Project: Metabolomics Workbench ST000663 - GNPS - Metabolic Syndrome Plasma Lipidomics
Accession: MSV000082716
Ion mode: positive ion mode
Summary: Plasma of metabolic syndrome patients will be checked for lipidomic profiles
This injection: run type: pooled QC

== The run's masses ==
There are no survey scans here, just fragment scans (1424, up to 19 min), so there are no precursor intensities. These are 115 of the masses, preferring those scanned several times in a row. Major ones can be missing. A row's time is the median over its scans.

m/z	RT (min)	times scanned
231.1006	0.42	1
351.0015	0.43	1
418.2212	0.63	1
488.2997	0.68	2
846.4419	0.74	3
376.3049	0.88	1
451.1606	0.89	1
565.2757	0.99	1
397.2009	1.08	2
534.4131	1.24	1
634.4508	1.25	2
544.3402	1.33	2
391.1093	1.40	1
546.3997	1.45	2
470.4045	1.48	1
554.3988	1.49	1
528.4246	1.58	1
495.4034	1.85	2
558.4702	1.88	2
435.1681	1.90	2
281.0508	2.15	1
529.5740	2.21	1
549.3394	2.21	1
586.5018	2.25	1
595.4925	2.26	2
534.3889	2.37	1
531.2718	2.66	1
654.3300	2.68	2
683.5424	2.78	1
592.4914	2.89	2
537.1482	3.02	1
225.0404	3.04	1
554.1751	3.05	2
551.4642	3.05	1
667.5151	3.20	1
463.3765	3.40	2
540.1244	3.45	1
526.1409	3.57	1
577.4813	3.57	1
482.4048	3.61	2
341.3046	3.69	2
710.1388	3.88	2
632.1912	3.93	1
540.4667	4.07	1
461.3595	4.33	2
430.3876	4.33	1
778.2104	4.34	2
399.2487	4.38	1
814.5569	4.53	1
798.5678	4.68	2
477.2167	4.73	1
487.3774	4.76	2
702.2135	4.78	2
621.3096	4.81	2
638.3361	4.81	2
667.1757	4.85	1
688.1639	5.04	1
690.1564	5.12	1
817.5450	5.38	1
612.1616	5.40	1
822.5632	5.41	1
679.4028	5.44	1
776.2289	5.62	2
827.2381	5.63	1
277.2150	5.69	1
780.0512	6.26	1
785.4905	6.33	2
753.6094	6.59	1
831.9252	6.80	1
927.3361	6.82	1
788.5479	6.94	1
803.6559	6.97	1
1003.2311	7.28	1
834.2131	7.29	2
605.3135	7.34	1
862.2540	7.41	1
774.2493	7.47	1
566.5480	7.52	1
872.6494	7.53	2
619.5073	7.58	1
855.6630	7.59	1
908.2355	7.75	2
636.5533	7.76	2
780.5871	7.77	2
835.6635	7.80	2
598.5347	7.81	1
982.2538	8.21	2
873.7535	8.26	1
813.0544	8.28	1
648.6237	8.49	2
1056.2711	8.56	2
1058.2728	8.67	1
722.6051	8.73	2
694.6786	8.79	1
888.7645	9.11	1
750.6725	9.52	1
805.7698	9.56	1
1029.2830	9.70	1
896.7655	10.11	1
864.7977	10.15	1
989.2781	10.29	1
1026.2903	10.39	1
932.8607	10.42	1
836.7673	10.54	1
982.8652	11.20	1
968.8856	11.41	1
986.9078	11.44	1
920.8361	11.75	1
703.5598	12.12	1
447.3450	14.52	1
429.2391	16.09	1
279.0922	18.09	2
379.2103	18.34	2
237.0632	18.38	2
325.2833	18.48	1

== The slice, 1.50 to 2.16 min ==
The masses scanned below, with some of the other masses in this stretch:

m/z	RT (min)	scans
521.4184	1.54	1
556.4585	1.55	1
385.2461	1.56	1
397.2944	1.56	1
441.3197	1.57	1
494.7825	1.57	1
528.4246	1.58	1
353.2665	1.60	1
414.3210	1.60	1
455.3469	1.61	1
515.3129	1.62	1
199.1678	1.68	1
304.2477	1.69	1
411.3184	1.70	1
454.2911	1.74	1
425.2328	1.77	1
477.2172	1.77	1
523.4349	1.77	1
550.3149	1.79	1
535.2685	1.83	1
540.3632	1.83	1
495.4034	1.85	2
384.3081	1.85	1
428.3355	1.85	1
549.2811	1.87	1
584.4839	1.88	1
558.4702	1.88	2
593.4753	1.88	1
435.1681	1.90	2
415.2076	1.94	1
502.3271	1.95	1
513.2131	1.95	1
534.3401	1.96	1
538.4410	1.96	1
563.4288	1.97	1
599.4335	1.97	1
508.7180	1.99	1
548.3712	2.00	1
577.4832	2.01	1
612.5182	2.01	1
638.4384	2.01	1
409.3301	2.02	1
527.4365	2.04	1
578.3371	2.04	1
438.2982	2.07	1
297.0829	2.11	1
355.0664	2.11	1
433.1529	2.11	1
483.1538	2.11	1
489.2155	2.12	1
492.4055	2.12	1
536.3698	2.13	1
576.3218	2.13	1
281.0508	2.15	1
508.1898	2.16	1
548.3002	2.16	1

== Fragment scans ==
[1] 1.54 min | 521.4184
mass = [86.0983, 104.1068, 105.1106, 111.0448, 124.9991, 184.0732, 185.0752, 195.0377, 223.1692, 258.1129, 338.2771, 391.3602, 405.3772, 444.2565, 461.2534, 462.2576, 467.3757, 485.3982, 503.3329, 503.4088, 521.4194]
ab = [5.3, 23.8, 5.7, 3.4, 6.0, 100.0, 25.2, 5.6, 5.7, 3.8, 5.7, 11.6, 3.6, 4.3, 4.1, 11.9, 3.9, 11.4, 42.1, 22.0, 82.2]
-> Losses from the precursor: H2O to 503.4088, 2 H2O to 485.3982. Low-mass fragments fit 104.1068 C5H14NO+. Commonly read as 104.1068 (choline), though other structures fit. No formula scored well. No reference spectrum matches.

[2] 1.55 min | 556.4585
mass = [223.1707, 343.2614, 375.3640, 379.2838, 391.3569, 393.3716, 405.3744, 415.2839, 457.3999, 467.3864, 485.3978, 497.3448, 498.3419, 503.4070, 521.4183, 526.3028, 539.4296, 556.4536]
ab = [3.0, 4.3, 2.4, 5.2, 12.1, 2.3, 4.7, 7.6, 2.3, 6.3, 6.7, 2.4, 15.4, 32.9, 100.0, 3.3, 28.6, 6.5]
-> Ion formula probably C32H62NO6+. (p = 0.59).
Assigned peaks: 556.4536 = C32H62NO6+ precursor; 539.4296 = C32H59O6+ loss of NH3; 521.4183 = C32H57O5+ loss of H2O + NH3; 503.4070 = C32H55O4+ loss of 2 H2O + NH3; 485.3978 = C32H53O3+; 467.3864 = C32H51O2+; 405.3744 = C27H49O2+; 391.3569 = C26H47O2+
Possible structures for C32H58O6 [M+NH4]+ (probability): 13,20-dioxodotriacontanedioic acid, O=C(O)CCCCCCCCCCCC(=O)CCCCCCC(=O)CCCCCCCCCCCC(=O)O, p=0.34; other, p=0.66

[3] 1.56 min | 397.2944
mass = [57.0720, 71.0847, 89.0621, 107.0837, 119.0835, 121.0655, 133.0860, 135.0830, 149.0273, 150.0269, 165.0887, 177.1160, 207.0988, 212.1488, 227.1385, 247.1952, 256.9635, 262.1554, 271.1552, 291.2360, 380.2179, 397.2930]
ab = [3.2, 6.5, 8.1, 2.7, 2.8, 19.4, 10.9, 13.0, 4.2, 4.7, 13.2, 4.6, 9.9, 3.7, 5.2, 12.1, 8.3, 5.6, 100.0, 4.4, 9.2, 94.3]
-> Ion formula probably C23H41O5+. This ion alone may not settle the call. (p = 0.89).
Assigned peaks: 397.2930 = C23H41O5+ precursor; 271.1552 = C14H23O5+; 121.0655 = C8H9O+; 71.0847 = C5H11+

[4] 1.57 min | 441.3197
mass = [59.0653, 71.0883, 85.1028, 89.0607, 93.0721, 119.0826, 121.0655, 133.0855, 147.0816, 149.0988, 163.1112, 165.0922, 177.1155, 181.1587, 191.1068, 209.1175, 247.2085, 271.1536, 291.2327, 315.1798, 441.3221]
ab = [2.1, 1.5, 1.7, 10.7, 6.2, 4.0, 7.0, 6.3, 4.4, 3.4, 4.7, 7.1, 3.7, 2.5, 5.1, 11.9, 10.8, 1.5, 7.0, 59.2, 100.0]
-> Ion C25H45O6+, likely [M+H]+ of C25H44O6; structure open. (p = 0.95).
Assigned peaks: 441.3221 = C25H45O6+ precursor; 315.1798 = C16H27O6+; 291.2327 = C19H31O2+; 209.1175 = C12H17O3+; 191.1068 = C12H15O2+; 181.1587 = C12H21O+; 165.0922 = C10H13O2+; 163.1112 = C11H15O+; 147.0816 = C10H11O+; 121.0655 = C8H9O+

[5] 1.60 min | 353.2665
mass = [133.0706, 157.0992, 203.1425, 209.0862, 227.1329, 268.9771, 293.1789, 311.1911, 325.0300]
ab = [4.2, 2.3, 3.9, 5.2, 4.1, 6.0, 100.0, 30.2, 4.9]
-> Ion formula probably C21H37O4+. This ion alone may not settle the call. Much of the strong signal is not assigned to this ion.

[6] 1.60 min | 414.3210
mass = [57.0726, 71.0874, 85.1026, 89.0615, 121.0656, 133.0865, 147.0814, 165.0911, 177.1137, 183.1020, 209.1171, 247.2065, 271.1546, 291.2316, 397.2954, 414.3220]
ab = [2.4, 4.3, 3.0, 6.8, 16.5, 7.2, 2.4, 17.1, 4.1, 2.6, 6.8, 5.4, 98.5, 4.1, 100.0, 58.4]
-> Ion C23H44NO5+, likely [M+NH4]+ of C23H40O5; structure open. (p = 0.95).
Assigned peaks: 414.3220 = C23H44NO5+ precursor; 397.2954 = C23H41O5+ loss of NH3; 271.1546 = C14H23O5+; 209.1171 = C12H17O3+; 165.0911 = C10H13O2+; 121.0656 = C8H9O+

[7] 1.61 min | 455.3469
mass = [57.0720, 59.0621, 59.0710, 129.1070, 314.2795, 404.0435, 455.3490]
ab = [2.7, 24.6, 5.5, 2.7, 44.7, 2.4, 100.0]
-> Ion formula C25H47N2O5+; adduct and structure open. This ion alone may not settle the call.

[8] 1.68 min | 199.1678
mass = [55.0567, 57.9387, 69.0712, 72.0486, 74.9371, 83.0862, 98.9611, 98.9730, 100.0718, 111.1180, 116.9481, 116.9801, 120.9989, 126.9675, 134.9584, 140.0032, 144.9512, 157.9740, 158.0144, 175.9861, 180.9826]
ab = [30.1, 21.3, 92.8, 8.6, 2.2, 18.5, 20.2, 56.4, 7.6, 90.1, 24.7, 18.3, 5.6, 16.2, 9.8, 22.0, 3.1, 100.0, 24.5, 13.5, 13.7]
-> No formula scored well. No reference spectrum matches.

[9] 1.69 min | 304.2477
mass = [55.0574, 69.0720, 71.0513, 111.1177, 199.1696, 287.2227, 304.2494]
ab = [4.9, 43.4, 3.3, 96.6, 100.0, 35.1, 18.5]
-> Likely 2,2,4-Trimethyl-1,3-pentadienol diisobutyrate, CC(C)C(=O)OCC(C)(C)C(OC(=O)C(C)C)C(C)C (C16H30O4, [M+NH4]+). (p = 0.89). Class: Carboxylic acids and derivatives.
Assigned peaks: 304.2494 = C16H34NO4+ precursor; 287.2227 = C16H31O4+ loss of NH3; 199.1696 = C12H23O2+; 111.1177 = C8H15+
Possible structures for C16H30O4 [M+NH4]+ (probability): 2,2,4-Trimethyl-1,3-pentadienol diisobutyrate, CC(C)C(=O)OCC(C)(C)C(OC(=O)C(C)C)C(C)C, p=0.89; other, p=0.11

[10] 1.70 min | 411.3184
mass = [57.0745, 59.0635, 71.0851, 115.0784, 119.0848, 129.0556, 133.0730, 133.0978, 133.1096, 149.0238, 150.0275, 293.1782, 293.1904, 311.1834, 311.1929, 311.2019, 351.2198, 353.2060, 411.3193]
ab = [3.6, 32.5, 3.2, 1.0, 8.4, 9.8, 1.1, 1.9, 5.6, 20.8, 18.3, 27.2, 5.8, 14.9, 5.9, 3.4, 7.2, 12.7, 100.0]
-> Low-mass fragments fit 129.0556 C6H9O3+, 71.0851 C5H11+. No formula scored well. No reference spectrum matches.

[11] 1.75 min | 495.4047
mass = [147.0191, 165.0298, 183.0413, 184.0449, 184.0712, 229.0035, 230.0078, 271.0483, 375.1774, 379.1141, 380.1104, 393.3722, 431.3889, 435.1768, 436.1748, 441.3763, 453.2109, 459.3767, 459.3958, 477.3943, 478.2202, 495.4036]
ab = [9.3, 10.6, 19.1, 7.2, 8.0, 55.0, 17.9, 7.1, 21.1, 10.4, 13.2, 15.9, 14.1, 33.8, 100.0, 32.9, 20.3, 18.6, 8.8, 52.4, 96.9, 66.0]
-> Ion formula probably C30H55O5+. This scan alone may not settle the call. Much of the strong signal is not assigned to this ion.

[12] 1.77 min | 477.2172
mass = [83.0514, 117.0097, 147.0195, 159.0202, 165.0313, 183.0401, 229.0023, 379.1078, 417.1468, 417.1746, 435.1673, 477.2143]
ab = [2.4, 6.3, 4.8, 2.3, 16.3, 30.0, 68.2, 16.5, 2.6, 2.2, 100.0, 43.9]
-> Ion formula probably C22H39O7P2+. (p = 0.74). Class: Benzene and substituted derivatives.
Assigned peaks: 477.2143 = C22H39O7P2+ precursor; 435.1673 = C19H33O7P2+ loss of C3H6; 379.1078 = C15H25O7P2+ loss of C7H14; 229.0023 = C5H11O6P2+; 165.0313 = C5H10O4P+

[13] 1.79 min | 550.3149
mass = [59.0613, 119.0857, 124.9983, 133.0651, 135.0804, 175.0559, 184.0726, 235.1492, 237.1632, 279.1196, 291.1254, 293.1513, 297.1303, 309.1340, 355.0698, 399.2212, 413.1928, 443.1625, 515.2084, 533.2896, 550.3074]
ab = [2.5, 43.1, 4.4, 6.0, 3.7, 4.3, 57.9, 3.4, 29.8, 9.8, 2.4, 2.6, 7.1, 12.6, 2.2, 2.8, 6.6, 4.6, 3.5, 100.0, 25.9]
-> Losses from the precursor: NH3 to 533.2896. Low-mass fragments fit 119.0857 C9H11+. Formula candidates: C25H48N3O8S+ 0.15. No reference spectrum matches.

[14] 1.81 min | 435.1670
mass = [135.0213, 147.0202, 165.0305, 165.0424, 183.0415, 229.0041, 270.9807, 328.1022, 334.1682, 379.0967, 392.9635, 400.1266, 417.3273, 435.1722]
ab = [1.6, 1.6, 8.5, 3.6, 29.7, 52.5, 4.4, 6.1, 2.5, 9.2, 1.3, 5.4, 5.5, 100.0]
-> Ion C19H33O7P2+, likely [M+H]+ of C19H32O7P2; structure open. (p = 0.77).
Assigned peaks: 435.1722 = C19H33O7P2+ precursor; 165.0305 = C5H10O4P+
Possible structures for C19H32O7P2 [M+H]+ (probability): CC(C)(C)c1ccc(OP2OCC(CO)(COP(O)O)CO2)c(C(C)(C)C)c1 (in silico), p=0.18; other, p=0.82

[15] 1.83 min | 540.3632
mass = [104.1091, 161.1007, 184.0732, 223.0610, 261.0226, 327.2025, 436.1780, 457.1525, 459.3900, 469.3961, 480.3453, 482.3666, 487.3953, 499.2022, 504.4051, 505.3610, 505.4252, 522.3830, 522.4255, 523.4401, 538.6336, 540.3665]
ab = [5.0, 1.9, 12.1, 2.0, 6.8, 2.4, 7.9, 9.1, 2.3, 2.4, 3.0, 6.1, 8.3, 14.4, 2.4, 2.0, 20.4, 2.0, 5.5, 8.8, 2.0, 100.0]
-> Ion formula probably C26H55NO8P+. This ion alone may not settle the call.

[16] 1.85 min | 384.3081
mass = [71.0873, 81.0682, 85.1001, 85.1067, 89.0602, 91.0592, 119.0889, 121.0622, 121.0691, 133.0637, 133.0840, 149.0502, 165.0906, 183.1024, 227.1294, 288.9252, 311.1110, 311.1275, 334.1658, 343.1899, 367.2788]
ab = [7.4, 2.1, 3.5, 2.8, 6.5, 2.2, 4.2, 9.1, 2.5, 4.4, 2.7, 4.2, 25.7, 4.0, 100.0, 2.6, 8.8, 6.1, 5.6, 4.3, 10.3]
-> Formula candidates: C22H42NO4+ 0.58. Assuming C22H42NO4+: fragment formulas: 227.1294 C12H19O4+, 165.0906 C10H13O2+. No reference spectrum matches.

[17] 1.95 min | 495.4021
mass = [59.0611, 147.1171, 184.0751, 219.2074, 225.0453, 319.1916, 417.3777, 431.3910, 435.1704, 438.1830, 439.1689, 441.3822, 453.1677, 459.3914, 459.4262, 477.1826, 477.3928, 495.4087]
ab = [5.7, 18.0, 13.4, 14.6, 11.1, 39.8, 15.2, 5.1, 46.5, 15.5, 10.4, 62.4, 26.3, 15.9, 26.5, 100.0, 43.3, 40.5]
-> Ion formula probably C30H55O5+. Much of the strong signal is not assigned to this ion.

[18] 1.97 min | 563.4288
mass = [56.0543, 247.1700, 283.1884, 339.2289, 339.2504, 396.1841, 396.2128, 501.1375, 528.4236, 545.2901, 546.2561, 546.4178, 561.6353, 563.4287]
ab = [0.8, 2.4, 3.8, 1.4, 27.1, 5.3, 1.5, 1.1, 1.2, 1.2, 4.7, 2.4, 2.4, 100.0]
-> Ion formula probably C32H60NaO6+. This ion alone may not settle the call. (p = 0.85).
Assigned peaks: 563.4287 = C32H60NaO6+ precursor; 339.2504 = C18H36NaO4+; 283.1884 = C14H28NaO4+; 247.1700 = C16H23O2+

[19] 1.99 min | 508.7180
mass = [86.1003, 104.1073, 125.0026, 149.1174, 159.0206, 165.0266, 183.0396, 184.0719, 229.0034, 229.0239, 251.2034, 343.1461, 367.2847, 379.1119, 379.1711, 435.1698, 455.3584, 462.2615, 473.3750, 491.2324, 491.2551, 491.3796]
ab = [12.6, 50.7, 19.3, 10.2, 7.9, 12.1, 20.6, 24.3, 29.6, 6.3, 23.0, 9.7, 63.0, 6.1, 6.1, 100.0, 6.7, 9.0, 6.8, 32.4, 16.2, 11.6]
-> Low-mass fragments fit 149.1174 C7H17O3+, 104.1073 C5H14NO+. Commonly read as 104.1073 (choline), though other structures fit. No formula scored well. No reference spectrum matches.

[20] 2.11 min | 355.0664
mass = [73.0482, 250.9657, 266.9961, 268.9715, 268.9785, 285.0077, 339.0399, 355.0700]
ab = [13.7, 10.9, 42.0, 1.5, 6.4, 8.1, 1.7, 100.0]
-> Likely siloxane background ion. (p = 0.95)

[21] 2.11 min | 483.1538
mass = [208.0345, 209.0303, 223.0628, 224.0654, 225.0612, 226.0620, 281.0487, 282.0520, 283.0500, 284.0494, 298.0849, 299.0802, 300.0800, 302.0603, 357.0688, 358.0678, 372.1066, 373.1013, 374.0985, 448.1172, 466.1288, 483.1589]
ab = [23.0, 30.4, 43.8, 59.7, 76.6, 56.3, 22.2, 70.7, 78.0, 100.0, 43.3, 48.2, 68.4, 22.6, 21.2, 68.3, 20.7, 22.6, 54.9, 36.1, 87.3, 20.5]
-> Losses from the precursor: NH3 to 466.1288, H2O + NH3 to 448.1172. No formula scored well. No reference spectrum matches.

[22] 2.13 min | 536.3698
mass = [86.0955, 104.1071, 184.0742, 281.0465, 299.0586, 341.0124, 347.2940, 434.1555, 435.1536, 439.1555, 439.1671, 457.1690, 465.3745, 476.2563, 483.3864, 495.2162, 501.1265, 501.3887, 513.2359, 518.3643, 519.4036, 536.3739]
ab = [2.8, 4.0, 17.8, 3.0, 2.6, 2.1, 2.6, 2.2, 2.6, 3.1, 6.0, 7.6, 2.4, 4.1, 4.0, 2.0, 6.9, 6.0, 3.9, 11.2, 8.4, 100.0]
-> LPC 19:1, C27H54NO7P, [M+H]+; lysophosphatidylcholine by its class-specific fragments.
Assigned peaks: 536.3739 = C27H55NO7P+ precursor; 518.3643 = C27H53NO6P+ loss of H2O; 184.0742 = C5H15NO4P+; 104.1071 = C5H14NO+; 86.0955 = C5H12N+

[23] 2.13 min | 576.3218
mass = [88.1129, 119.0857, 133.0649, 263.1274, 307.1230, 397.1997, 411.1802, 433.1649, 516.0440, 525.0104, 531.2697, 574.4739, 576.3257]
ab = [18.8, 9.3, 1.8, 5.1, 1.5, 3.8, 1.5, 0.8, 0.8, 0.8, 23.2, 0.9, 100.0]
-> Low-mass fragments fit 119.0857 C9H11+, 88.1129 C5H14N+. No formula scored well. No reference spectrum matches.

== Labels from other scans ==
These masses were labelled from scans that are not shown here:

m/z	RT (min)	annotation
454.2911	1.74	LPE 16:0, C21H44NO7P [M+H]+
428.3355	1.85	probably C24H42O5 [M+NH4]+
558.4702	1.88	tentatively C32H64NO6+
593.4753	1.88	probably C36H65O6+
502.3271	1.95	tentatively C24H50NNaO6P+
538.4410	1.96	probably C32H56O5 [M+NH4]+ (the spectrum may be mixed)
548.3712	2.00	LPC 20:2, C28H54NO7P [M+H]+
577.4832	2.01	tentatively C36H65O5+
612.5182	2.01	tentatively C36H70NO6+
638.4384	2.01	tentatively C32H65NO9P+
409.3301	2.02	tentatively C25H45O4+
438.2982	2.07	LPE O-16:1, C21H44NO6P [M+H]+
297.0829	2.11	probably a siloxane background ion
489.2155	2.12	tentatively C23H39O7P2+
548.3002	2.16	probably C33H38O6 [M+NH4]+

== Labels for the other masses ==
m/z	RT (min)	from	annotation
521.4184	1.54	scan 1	no label
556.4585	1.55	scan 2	tentatively C32H62NO6+
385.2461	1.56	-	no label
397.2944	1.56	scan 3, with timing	probably [M+H]+ of the molecule that gives 414.3210 (C23H40O5), in a PEG-type series, so probably a contaminant
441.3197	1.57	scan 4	probably C25H44O6 [M+H]+
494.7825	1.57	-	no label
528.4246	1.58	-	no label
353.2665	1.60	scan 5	tentatively C21H37O4+ (the spectrum may be mixed)
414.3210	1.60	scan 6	probably C23H40O5 [M+NH4]+, in a PEG-type series, so probably a contaminant
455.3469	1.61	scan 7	probably C25H47N2O5+
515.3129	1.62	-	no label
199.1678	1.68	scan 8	no label
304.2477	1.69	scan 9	likely 2,2,4-Trimethyl-1,3-pentadienol diisobutyrate, C16H30O4 [M+NH4]+, usually a lab contaminant
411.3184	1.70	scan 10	no label
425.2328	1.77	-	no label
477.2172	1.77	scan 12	tentatively C22H39O7P2+
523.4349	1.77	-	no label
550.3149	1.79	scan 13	no label
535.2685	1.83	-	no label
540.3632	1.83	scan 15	tentatively C26H55NO8P+
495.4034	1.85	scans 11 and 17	tentatively C30H55O5+ (the spectrum may be mixed)
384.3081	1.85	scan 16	no label
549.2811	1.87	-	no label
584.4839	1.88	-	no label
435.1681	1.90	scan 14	probably C19H32O7P2 [M+H]+
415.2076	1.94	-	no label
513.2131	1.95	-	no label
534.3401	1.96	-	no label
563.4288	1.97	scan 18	tentatively C32H60NaO6+
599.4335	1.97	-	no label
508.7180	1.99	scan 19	no label
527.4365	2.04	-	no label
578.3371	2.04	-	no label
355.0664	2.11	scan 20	probably a siloxane background ion
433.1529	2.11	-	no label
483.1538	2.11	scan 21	no label
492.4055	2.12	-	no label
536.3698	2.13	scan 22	LPC 19:1, C27H54NO7P [M+H]+
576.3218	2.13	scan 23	no label
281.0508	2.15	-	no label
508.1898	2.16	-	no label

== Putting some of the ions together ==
- At 1.60 min, 2 masses probably come from one molecule, C23H40O5, in a PEG-type series, so probably a contaminant: 414.3210 [M+NH4]+ and 397.2944 [M+H]+.